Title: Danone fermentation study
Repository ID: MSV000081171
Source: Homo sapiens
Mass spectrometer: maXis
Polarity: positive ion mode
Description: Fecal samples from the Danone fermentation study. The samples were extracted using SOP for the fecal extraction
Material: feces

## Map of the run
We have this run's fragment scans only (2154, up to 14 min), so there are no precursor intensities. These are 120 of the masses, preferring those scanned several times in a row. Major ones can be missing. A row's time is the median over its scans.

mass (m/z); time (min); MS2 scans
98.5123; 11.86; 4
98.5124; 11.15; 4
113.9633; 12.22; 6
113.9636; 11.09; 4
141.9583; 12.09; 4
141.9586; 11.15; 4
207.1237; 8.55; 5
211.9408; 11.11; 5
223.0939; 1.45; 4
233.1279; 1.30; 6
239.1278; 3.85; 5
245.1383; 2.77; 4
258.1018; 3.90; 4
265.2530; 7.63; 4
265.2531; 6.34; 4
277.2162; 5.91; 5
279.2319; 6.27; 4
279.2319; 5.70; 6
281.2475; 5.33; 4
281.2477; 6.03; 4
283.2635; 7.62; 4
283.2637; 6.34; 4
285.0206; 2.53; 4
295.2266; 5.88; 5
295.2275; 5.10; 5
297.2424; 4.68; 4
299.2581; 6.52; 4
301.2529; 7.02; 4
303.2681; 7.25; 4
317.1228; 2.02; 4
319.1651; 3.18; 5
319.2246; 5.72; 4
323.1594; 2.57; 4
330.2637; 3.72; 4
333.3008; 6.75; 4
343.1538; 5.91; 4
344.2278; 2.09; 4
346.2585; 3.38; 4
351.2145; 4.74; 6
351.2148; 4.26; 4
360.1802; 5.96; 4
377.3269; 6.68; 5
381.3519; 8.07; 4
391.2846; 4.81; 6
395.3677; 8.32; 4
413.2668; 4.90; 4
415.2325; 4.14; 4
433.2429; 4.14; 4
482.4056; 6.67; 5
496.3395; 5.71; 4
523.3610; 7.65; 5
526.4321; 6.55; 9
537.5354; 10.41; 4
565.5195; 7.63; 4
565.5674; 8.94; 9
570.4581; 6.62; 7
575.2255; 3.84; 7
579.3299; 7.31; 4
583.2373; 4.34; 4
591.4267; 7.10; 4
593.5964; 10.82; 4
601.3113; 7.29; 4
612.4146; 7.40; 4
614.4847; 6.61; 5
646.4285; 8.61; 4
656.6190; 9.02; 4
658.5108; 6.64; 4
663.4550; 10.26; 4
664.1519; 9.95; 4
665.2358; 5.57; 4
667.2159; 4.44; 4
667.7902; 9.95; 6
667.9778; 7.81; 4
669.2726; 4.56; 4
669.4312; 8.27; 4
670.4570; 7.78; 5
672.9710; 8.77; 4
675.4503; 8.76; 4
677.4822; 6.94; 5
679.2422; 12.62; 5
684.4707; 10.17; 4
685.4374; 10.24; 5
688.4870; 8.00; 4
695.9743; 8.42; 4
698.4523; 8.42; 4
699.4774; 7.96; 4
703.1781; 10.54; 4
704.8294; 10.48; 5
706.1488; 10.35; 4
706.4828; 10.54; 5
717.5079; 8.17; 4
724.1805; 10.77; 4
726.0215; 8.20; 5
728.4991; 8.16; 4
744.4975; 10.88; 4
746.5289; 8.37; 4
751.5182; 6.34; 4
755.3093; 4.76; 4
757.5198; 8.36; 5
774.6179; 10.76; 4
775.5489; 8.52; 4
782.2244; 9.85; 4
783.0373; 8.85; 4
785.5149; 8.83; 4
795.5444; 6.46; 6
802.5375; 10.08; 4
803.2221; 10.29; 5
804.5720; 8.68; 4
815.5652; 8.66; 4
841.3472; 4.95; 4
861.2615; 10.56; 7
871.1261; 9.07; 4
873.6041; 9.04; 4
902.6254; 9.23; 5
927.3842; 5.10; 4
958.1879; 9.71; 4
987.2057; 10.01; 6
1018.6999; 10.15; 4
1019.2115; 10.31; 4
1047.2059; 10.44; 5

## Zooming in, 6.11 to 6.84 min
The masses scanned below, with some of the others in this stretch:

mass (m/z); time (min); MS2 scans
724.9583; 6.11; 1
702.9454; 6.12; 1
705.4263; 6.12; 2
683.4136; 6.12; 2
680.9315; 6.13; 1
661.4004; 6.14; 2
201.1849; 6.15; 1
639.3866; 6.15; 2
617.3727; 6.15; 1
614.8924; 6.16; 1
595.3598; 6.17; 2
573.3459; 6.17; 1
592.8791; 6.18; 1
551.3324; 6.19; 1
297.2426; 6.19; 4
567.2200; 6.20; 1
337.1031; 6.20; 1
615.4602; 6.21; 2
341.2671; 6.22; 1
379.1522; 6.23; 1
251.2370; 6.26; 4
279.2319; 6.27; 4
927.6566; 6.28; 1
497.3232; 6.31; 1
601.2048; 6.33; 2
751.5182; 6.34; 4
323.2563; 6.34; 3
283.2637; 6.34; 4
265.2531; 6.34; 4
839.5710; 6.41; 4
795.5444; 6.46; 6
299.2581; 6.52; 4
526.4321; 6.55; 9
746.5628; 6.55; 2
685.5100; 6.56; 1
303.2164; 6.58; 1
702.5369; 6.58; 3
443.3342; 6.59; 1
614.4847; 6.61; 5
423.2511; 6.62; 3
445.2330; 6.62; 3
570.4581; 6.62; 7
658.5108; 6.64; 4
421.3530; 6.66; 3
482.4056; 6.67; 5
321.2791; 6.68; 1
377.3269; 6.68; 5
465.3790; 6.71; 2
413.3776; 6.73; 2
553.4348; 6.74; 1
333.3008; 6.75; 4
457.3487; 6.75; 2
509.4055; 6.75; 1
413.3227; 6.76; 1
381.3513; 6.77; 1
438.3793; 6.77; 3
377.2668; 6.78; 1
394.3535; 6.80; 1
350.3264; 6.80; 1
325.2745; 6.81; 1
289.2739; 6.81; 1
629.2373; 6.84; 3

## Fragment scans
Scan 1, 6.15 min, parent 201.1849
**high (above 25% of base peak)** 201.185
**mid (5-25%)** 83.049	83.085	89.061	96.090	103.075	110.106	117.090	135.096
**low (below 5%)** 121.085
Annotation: The ion is C12H25O2+.
Annotated peaks: m/z 83.049 C5H7O+; m/z 83.085 C6H11+; m/z 103.075 C5H11O2+ loss of C7H14; m/z 117.090 C6H13O2+ loss of C6H12; m/z 201.185 C12H25O2+ (precursor)

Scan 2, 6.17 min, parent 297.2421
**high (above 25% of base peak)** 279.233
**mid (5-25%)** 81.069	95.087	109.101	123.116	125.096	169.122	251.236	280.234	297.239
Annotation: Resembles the [M+H-H2O]+ spectrum of FA 18:2 (m/z 263.2369); the precursor differs by +H2O2. That gives C18H33O3+. The formula is firmer than the structure.
Annotated peaks: m/z 81.069 C6H9+; m/z 95.087 C7H11+; m/z 109.101 C8H13+; m/z 123.116 C9H15+; m/z 125.096 C8H13O+; m/z 169.122 C10H17O2+; m/z 279.233 C18H31O2+ loss of H2O

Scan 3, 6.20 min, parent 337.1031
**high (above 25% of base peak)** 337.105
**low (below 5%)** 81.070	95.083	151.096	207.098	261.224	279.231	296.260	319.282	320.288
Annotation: Tentative composition C18H18NaO5+. Another ion of the same compound would help confirm this.

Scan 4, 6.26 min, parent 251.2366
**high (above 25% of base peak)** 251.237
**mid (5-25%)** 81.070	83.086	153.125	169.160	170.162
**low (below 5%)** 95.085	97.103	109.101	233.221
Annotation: The ion is C17H31O+.

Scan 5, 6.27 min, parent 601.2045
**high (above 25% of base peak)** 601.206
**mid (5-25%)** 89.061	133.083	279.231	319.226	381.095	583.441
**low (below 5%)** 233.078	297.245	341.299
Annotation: Tentative composition C32H34NaO10+. A better scan would help confirm this.

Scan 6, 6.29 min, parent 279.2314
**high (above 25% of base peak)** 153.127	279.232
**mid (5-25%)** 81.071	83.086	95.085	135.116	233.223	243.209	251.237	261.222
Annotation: The ion is C18H31O2+.
Annotated peaks: m/z 81.071 C6H9+; m/z 83.086 C6H11+; m/z 95.085 C7H11+; m/z 135.116 C10H15+; m/z 153.127 C10H17O+; m/z 243.209 C18H27+ loss of 2 H2O; m/z 251.237 C17H31O+ loss of CO; m/z 261.222 C18H29O+ loss of H2O; m/z 279.232 C18H31O2+ (precursor)

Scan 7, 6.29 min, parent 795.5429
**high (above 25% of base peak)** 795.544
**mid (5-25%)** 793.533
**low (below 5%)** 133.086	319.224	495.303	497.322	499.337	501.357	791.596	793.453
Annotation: Tentative composition C39H80NaO14+. Another ion of the same compound would help confirm this.

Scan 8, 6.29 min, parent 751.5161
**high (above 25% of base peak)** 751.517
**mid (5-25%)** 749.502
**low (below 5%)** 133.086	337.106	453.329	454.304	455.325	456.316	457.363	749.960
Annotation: Tentative composition C37H76NaO13+. Another ion of the same compound would help confirm this.

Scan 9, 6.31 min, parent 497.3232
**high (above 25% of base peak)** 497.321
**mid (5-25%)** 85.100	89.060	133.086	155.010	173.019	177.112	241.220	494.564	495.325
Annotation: A weak lead: LPG O-18:1, C24H49O8P, [M+H]+.
Annotated peaks: m/z 85.100 C6H13+; m/z 89.060 C4H9O2+; m/z 133.086 C6H13O3+; m/z 155.010 C3H8O5P+; m/z 177.112 C8H17O4+; m/z 497.321 C24H50O8P+ (precursor)

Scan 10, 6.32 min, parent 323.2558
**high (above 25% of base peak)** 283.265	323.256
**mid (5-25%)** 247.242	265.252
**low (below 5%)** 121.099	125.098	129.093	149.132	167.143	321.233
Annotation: Tentative composition C18H36NaO3+.
Annotated peaks: m/z 149.132 C11H17+; m/z 167.143 C11H19O+; m/z 247.242 C18H31+; m/z 283.265 C18H35O2+ loss of HNaO; m/z 323.256 C18H36NaO3+ (precursor)

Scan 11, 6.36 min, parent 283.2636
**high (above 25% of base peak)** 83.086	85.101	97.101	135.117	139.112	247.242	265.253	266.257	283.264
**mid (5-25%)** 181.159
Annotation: The ion is C18H35O2+.
Annotated peaks: m/z 83.086 C6H11+; m/z 85.101 C6H13+; m/z 97.101 C7H13+; m/z 135.117 C10H15+; m/z 139.112 C9H15O+; m/z 181.159 C12H21O+; m/z 247.242 C18H31+ loss of 2 H2O; m/z 265.253 C18H33O+ loss of H2O; m/z 283.264 C18H35O2+ (precursor)

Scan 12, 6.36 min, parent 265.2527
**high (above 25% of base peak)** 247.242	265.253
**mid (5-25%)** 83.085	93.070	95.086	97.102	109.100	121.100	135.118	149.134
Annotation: The ion is C18H33O+. Likely class: Fatty Acyls.
Annotated peaks: m/z 83.085 C6H11+; m/z 93.070 C7H9+; m/z 95.086 C7H11+; m/z 97.102 C7H13+; m/z 135.118 C10H15+; m/z 247.242 C18H31+ loss of H2O; m/z 265.253 C18H33O+ (precursor)

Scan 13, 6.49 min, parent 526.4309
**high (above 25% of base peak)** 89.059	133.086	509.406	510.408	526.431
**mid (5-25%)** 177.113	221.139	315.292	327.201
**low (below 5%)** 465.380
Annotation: Ion C27H60NO8+, likely [M+NH4]+ of C27H56O8; structure open. Likely class: Organooxygen compounds.
Ranked candidates for C27H56O8 [M+NH4]+: CCCCCCCCCCCCCOCCOCCOCCOCCOCCOCCOCCO (0.23); CC(C)CCCCCCCCCCOCCOCCOCCOCCOCCOCCOCCO (0.16); not listed (0.61)
Annotated peaks: m/z 327.201 C14H31O8+; m/z 465.380 C25H53O7+ loss of C2H7NO; m/z 509.406 C27H57O8+ loss of NH3; m/z 526.431 C27H60NO8+ (precursor)

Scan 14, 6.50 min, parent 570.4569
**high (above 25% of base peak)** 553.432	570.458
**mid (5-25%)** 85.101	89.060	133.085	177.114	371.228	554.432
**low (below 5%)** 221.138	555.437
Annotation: Ion C29H64NO9+, likely [M+NH4]+ of C29H60O9; structure open.
Ranked candidates for C29H60O9 [M+NH4]+: CCCCCCCCCCCCCOCCOCCOCCOCCOCCOCCOCCOCCO (0.33); CC(C)CCCCCCCCCCOCCOCCOCCOCCOCCOCCOCCOCCO (0.07); not listed (0.60)
Annotated peaks: m/z 85.101 C6H13+; m/z 89.060 C4H9O2+; m/z 133.085 C6H13O3+; m/z 221.138 C10H21O5+; m/z 371.228 C16H35O9+; m/z 553.432 C29H61O9+ loss of NH3; m/z 570.458 C29H64NO9+ (precursor)

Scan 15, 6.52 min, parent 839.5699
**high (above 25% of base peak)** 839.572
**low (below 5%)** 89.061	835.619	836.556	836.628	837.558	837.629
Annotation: Tentative composition C41H84NaO15+. Another ion of the same compound would help confirm this.

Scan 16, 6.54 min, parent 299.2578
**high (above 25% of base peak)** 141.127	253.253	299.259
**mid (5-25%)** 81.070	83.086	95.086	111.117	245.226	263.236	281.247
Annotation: The ion is C18H35O3+. Likely class: Fatty Acyls.
Annotated peaks: m/z 81.070 C6H9+; m/z 83.086 C6H11+; m/z 95.086 C7H11+; m/z 111.117 C8H15+; m/z 141.127 C9H17O+; m/z 245.226 C18H29+ loss of 3 H2O; m/z 253.253 C17H33O+ loss of CH2O2; m/z 263.236 C18H31O+ loss of 2 H2O; m/z 281.247 C18H33O2+ loss of H2O; m/z 299.259 C18H35O3+ (precursor)

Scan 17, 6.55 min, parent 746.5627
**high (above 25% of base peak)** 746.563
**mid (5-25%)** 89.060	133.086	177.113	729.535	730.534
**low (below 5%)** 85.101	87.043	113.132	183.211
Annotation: The ion is C37H80NO13+. Likely class: Organooxygen compounds.
Annotated peaks: m/z 85.101 C6H13+; m/z 89.060 C4H9O2+; m/z 113.132 C8H17+; m/z 133.086 C6H13O3+; m/z 177.113 C8H17O4+; m/z 183.211 C13H27+; m/z 729.535 C37H77O13+ loss of NH3; m/z 730.534 C36H76NO13+ loss of CH4; m/z 746.563 C37H80NO13+ (precursor)

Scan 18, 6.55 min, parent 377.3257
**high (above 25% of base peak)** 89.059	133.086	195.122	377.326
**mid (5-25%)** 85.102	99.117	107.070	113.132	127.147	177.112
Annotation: Ion C21H45O5+, likely [M+H]+ of C21H44O5; structure open. Likely class: Organooxygen compounds.
Ranked candidates for C21H44O5 [M+H]+: 2-[2-[2-(2-tridecoxyethoxy)ethoxy]ethoxy]ethanol, CCCCCCCCCCCCCOCCOCCOCCOCCO (0.43); 2-[2-[2-[2-(11-methyldodecoxy)ethoxy]ethoxy]ethoxy]ethanol, CC(C)CCCCCCCCCCOCCOCCOCCOCCO (0.05); not listed (0.52)
Annotated peaks: m/z 85.102 C6H13+; m/z 99.117 C7H15+; m/z 107.070 C4H11O3+; m/z 113.132 C8H17+; m/z 195.122 C8H19O5+; m/z 377.326 C21H45O5+ (precursor)

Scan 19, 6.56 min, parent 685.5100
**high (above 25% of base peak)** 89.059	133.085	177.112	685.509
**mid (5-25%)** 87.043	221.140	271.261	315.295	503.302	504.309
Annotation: Tentatively CCCCCCCCCCCCCOCCOCCOCCOCCOCCOCCOCCOCCOCCOCCOCCO or a related isomer (C35H72O12, [M+H]+). Likely class: Organooxygen compounds.
Ranked candidates for C35H72O12 [M+H]+: CCCCCCCCCCCCCOCCOCCOCCOCCOCCOCCOCCOCCOCCOCCOCCO (0.37); CC(C)CCCCCCCCCCOCCOCCOCCOCCOCCOCCOCCOCCOCCOCCOCCO (0.04); not listed (0.59)
Annotated peaks: m/z 87.043 C4H7O2+; m/z 89.059 C4H9O2+; m/z 133.085 C6H13O3+; m/z 177.112 C8H17O4+; m/z 221.140 C10H21O5+; m/z 685.509 C35H73O12+ (precursor)

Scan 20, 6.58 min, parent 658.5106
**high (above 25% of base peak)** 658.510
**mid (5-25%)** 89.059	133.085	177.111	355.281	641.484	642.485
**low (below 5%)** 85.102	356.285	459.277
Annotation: Tentatively C13-Alcohol-10-ethoxylate, CCCCCCCCCCCCCOCCOCCOCCOCCOCCOCCOCCOCCOCCOCCO or a related isomer (C33H68O11, [M+NH4]+). Likely class: Organooxygen compounds.
Ranked candidates for C33H68O11 [M+NH4]+: C13-Alcohol-10-ethoxylate, CCCCCCCCCCCCCOCCOCCOCCOCCOCCOCCOCCOCCOCCOCCO (0.40); CC(C)CCCCCCCCCCOCCOCCOCCOCCOCCOCCOCCOCCOCCOCCO (0.07); not listed (0.53)
Annotated peaks: m/z 85.102 C6H13+; m/z 89.059 C4H9O2+; m/z 133.085 C6H13O3+; m/z 177.111 C8H17O4+; m/z 459.277 C20H43O11+; m/z 641.484 C33H69O11+ loss of NH3; m/z 658.510 C33H72NO11+ (precursor)

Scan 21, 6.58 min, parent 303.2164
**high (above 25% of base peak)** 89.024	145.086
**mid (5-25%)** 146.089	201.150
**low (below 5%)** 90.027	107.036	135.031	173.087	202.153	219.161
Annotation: [M+H]+ of C16H30O5, probably dibutyl 2-butoxybutanedioate, CCCCOC(=O)CC(OCCCC)C(=O)OCCCC.
Ranked candidates for C16H30O5 [M+H]+: dibutyl 2-butoxybutanedioate, CCCCOC(=O)CC(OCCCC)C(=O)OCCCC (0.72); bis(2-methylpropyl) 2-(2-methylpropoxy)butanedioate, CC(C)COC(=O)CC(OCC(C)C)C(=O)OCC(C)C (0.03); not listed (0.25)
Annotated peaks: m/z 89.024 C3H5O3+; m/z 145.086 C7H13O3+; m/z 201.150 C11H21O3+; m/z 219.161 C11H23O4+ loss of C5H8O

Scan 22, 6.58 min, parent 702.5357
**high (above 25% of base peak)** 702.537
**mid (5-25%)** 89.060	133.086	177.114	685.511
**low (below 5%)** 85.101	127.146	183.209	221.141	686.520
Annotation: Comes out with scan 19, and together they fit one molecule, C35H72O12, as [M+H]+ there and [M+NH4]+ here. That would make the ion C35H76NO12+.
Annotated peaks: m/z 85.101 C6H13+; m/z 89.060 C4H9O2+; m/z 133.086 C6H13O3+; m/z 177.114 C11H15NO+•; m/z 221.141 C13H19NO2+•; m/z 685.511 C35H73O12+ loss of NH3; m/z 702.537 C35H76NO12+ (precursor)

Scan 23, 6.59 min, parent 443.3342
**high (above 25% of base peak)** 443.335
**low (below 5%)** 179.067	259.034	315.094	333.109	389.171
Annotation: The ion is C23H48NaO6+. Another ion of the same compound would help confirm this.

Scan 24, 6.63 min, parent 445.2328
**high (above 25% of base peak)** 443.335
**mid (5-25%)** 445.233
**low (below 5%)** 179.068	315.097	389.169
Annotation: The ion is C20H39NaO7P+. Another ion of the same compound would help confirm this. Some main peaks are unassigned, so the spectrum may be mixed.

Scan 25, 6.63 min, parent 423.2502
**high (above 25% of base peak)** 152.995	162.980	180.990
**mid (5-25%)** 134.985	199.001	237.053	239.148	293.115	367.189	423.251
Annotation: [M+H]+ of C20H39O7P, probably dibutyl 2-dibutoxyphosphorylbutanedioate, CCCCOC(=O)CC(C(=O)OCCCC)P(=O)(OCCCC)OCCCC.
Ranked candidates for C20H39O7P [M+H]+: dibutyl 2-dibutoxyphosphorylbutanedioate, CCCCOC(=O)CC(C(=O)OCCCC)P(=O)(OCCCC)OCCCC (0.76); not listed (0.24)
Annotated peaks: m/z 134.985 C3H4O4P+; m/z 152.995 C3H6O5P+; m/z 162.980 C4H4O5P+; m/z 180.990 C4H6O6P+; m/z 199.001 C4H8O7P+; m/z 237.053 C8H14O6P+; m/z 293.115 C12H22O6P+; m/z 367.189 C16H32O7P+ loss of C4H8; m/z 423.251 C20H40O7P+ (precursor)

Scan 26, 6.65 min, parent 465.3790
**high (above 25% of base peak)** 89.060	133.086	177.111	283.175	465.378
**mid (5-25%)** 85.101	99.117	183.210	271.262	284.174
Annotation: Ion C25H53O7+, likely [M+H]+ of C25H52O7; structure open.
Ranked candidates for C25H52O7 [M+H]+: CCCCCCCCCCCCCOCCOCCOCCOCCOCCOCCO (0.34); CC(C)CCCCCCCCCCOCCOCCOCCOCCOCCOCCO (0.13); not listed (0.53)
Annotated peaks: m/z 85.101 C6H13+; m/z 99.117 C7H15+; m/z 183.210 C13H27+; m/z 271.262 C17H35O2+; m/z 283.175 C12H27O7+; m/z 465.378 C25H53O7+ (precursor)

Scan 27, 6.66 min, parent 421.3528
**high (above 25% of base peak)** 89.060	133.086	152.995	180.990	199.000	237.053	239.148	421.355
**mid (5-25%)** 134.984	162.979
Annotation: Ion C23H49O6+, likely [M+H]+ of C23H48O6; structure open.

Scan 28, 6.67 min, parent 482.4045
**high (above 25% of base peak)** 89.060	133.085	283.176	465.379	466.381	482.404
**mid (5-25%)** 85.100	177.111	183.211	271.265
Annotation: Elutes with scan 26, and together they fit one molecule, C25H52O7, as [M+H]+ there and [M+NH4]+ here. That would make the ion C25H56NO7+.
Ranked candidates for C25H52O7 [M+NH4]+: CCCCCCCCCCCCCOCCOCCOCCOCCOCCOCCO (0.33); CC(C)CCCCCCCCCCOCCOCCOCCOCCOCCOCCO (0.15); not listed (0.52)
Annotated peaks: m/z 183.211 C13H27+; m/z 283.176 C12H27O7+; m/z 465.379 C25H53O7+ loss of NH3; m/z 482.404 C25H56NO7+ (precursor)

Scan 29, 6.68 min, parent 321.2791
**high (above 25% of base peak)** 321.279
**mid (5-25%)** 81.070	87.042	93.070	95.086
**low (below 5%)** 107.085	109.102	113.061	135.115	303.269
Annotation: A weak lead: FA 21:3, C21H36O2, [M+H]+.
Annotated peaks: m/z 81.070 C6H9+; m/z 93.070 C7H9+; m/z 95.086 C7H11+; m/z 107.085 C8H11+; m/z 109.102 C8H13+; m/z 113.061 C6H9O2+; m/z 303.269 C21H35O+ loss of H2O; m/z 321.279 C21H37O2+ (precursor)

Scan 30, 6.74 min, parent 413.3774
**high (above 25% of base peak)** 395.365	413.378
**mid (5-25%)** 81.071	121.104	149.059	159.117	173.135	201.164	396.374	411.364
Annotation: The ion is C29H49O+. Likely class: Steroids and steroid derivatives.
Annotated peaks: m/z 81.071 C6H9+; m/z 159.117 C12H15+; m/z 201.164 C15H21+; m/z 395.365 C29H47+ loss of H2O; m/z 396.374 C29H48+•; m/z 413.378 C29H49O+ (precursor)

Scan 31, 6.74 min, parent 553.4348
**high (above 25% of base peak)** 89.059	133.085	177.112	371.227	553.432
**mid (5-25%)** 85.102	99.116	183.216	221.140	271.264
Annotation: Ion C29H61O9+, likely [M+H]+ of C29H60O9; structure open. Likely class: Organooxygen compounds.
Ranked candidates for C29H60O9 [M+H]+: CCCCCCCCCCCCCOCCOCCOCCOCCOCCOCCOCCOCCO (0.36); CC(C)CCCCCCCCCCOCCOCCOCCOCCOCCOCCOCCOCCO (0.05); not listed (0.59)
Annotated peaks: m/z 85.102 C6H13+; m/z 89.059 C4H9O2+; m/z 99.116 C7H15+; m/z 133.085 C6H13O3+; m/z 177.112 C8H17O4+; m/z 271.264 C17H35O2+; m/z 371.227 C16H35O9+; m/z 553.432 C29H61O9+ (precursor)

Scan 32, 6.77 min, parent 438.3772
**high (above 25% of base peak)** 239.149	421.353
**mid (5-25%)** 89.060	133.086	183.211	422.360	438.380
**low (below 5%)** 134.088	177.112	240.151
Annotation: Ion C23H52NO6+, likely [M+NH4]+ of C23H48O6; structure open. Likely class: Organooxygen compounds.
Ranked candidates for C23H48O6 [M+NH4]+: 2-[2-[2-[2-(2-tridecoxyethoxy)ethoxy]ethoxy]ethoxy]ethanol, CCCCCCCCCCCCCOCCOCCOCCOCCOCCO (0.37); CCCCCCCCCCC(C)COCCOCCOCCOCCOCCO (in silico) (0.03); not listed (0.60)
Annotated peaks: m/z 183.211 C13H27+; m/z 239.149 C10H23O6+; m/z 421.353 C23H49O6+ loss of NH3; m/z 438.380 C23H52NO6+ (precursor)

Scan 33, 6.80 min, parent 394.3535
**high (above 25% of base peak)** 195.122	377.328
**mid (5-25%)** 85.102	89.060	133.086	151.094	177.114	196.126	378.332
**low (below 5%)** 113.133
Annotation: Ion C21H48NO5+, likely [M+NH4]+ of C21H44O5; structure open. Likely class: Organooxygen compounds.
Ranked candidates for C21H44O5 [M+NH4]+: 2-[2-[2-(2-tridecoxyethoxy)ethoxy]ethoxy]ethanol, CCCCCCCCCCCCCOCCOCCOCCOCCO (0.25); 2-[2-[2-[2-(11-methyldodecoxy)ethoxy]ethoxy]ethoxy]ethanol, CC(C)CCCCCCCCCCOCCOCCOCCOCCO (0.03); not listed (0.72)
Annotated peaks: m/z 195.122 C8H19O5+; m/z 377.328 C21H45O5+ loss of NH3

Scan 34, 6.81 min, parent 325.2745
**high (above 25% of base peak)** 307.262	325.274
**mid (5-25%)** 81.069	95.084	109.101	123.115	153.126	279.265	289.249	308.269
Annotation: The ion is C20H37O3+.
Annotated peaks: m/z 81.069 C6H9+; m/z 109.101 C8H13+; m/z 307.262 C20H35O2+ loss of H2O; m/z 325.274 C20H37O3+ (precursor)

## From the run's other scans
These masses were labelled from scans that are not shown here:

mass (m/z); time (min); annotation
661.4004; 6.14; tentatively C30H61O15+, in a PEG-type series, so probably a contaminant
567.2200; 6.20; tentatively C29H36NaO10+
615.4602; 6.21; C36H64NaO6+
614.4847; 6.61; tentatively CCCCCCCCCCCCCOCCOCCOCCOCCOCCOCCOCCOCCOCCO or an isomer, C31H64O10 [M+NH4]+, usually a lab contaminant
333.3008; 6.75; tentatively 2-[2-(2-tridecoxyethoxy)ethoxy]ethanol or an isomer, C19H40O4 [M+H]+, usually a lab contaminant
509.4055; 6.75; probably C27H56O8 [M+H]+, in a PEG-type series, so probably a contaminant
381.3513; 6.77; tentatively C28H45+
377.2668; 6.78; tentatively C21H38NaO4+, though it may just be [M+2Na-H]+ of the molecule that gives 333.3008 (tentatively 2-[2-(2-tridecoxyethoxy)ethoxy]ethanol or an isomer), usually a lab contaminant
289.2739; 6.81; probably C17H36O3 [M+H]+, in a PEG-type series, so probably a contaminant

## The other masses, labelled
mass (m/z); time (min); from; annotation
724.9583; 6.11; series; likely an ethoxylated polymer, one of a series 44.026 Da apart in neutral mass
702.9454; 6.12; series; likely an ethoxylated polymer, one of a series 44.026 Da apart in neutral mass
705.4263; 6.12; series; likely an ethoxylated polymer, one of a series 44.026 Da apart in neutral mass
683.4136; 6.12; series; likely an ethoxylated polymer, one of a series 44.026 Da apart in neutral mass
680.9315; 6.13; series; likely an ethoxylated polymer, one of a series 44.026 Da apart in neutral mass
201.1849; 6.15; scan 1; C12H25O2+
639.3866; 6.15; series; likely an ethoxylated polymer, one of a series 44.026 Da apart in neutral mass
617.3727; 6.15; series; likely an ethoxylated polymer, one of a series 44.026 Da apart in neutral mass
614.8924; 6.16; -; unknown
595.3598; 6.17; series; likely an ethoxylated polymer, one of a series 44.026 Da apart in neutral mass
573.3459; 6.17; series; likely an ethoxylated polymer, one of a series 44.026 Da apart in neutral mass
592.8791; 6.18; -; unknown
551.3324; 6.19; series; likely an ethoxylated polymer, one of a series 44.026 Da apart in neutral mass
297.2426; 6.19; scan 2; C18H33O3+
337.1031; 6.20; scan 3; tentatively C18H18NaO5+
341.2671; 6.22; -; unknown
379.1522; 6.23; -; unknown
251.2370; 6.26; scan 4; probably C17H31O+
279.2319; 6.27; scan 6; C18H31O2+
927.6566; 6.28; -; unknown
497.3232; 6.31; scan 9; tentatively LPG O-18:1, C24H49O8P [M+H]+
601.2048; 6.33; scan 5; tentatively C32H34NaO10+
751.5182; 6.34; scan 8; tentatively C37H76NaO13+
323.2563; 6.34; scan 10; tentatively C18H36NaO3+
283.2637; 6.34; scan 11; C18H35O2+
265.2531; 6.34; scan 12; C18H33O+
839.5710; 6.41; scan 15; tentatively C41H84NaO15+
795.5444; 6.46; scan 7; tentatively C39H80NaO14+
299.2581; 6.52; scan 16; C18H35O3+
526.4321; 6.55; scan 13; probably C27H56O8 [M+NH4]+, in a PEG-type series, so probably a contaminant
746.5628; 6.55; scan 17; C37H80NO13+, in a PEG-type series, so probably a contaminant
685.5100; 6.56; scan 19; tentatively CCCCCCCCCCCCCOCCOCCOCCOCCOCCOCCOCCOCCOCCOCCOCCO or an isomer, C35H72O12 [M+H]+, usually a lab contaminant
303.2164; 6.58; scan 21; likely dibutyl 2-butoxybutanedioate, C16H30O5 [M+H]+, usually a lab contaminant
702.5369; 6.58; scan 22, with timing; probably [M+NH4]+ of the molecule that gives 685.5100 (C35H72O12), usually a lab contaminant
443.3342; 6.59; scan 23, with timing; probably [M+Na]+ of the molecule that gives 421.3530 (C23H48O6), in a PEG-type series, so probably a contaminant
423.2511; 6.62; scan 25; likely dibutyl 2-dibutoxyphosphorylbutanedioate, C20H39O7P [M+H]+, usually a lab contaminant
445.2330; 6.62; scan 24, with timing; probably [M+Na]+ of the molecule that gives 423.2511 (likely dibutyl 2-dibutoxyphosphorylbutanedioate), usually a lab contaminant
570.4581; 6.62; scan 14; probably C29H60O9 [M+NH4]+, in a PEG-type series, so probably a contaminant
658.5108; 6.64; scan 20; tentatively C13-Alcohol-10-ethoxylate or an isomer, C33H68O11 [M+NH4]+, usually a lab contaminant
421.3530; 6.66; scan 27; probably C23H48O6 [M+H]+, in a PEG-type series, so probably a contaminant
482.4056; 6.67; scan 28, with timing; probably [M+NH4]+ of the molecule that gives 465.3790 (C25H52O7), in a PEG-type series, so probably a contaminant
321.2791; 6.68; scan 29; tentatively FA 21:3, C21H36O2 [M+H]+
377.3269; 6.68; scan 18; probably C21H44O5 [M+H]+, in a PEG-type series, so probably a contaminant
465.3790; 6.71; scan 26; probably C25H52O7 [M+H]+, in a PEG-type series, so probably a contaminant
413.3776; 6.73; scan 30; C29H49O+
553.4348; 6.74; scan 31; probably C29H60O9 [M+H]+, in a PEG-type series, so probably a contaminant
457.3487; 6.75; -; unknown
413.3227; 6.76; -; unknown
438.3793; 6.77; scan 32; probably C23H48O6 [M+NH4]+, in a PEG-type series, so probably a contaminant
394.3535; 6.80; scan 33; probably C21H44O5 [M+NH4]+, in a PEG-type series, so probably a contaminant
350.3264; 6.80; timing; probably [M+NH4]+ of the molecule that gives 333.3008 (tentatively 2-[2-(2-tridecoxyethoxy)ethoxy]ethanol or an isomer), usually a lab contaminant
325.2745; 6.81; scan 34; C20H37O3+
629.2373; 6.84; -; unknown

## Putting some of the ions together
- At 6.56 min, 2 masses probably come from one molecule, tentatively CCCCCCCCCCCCCOCCOCCOCCOCCOCCOCCOCCOCCOCCOCCOCCO or an isomer (C35H72O12), usually a lab contaminant: 685.5100 [M+H]+ and 702.5369 [M+NH4]+.
- At 6.62 min, 2 masses probably come from one molecule, likely dibutyl 2-dibutoxyphosphorylbutanedioate (C20H39O7P), usually a lab contaminant: 423.2511 [M+H]+ and 445.2330 [M+Na]+.
- At 6.66 min, 2 masses probably come from one molecule, C23H48O6, in a PEG-type series, so probably a contaminant: 421.3530 [M+H]+ and 443.3342 [M+Na]+.
- At 6.71 min, 2 masses probably come from one molecule, C25H52O7, in a PEG-type series, so probably a contaminant: 465.3790 [M+H]+ and 482.4056 [M+NH4]+.
- At 6.75 min, 2 masses probably come from one molecule, tentatively 2-[2-(2-tridecoxyethoxy)ethoxy]ethanol or an isomer (C19H40O4), usually a lab contaminant: 333.3008 [M+H]+ and 350.3264 [M+NH4]+.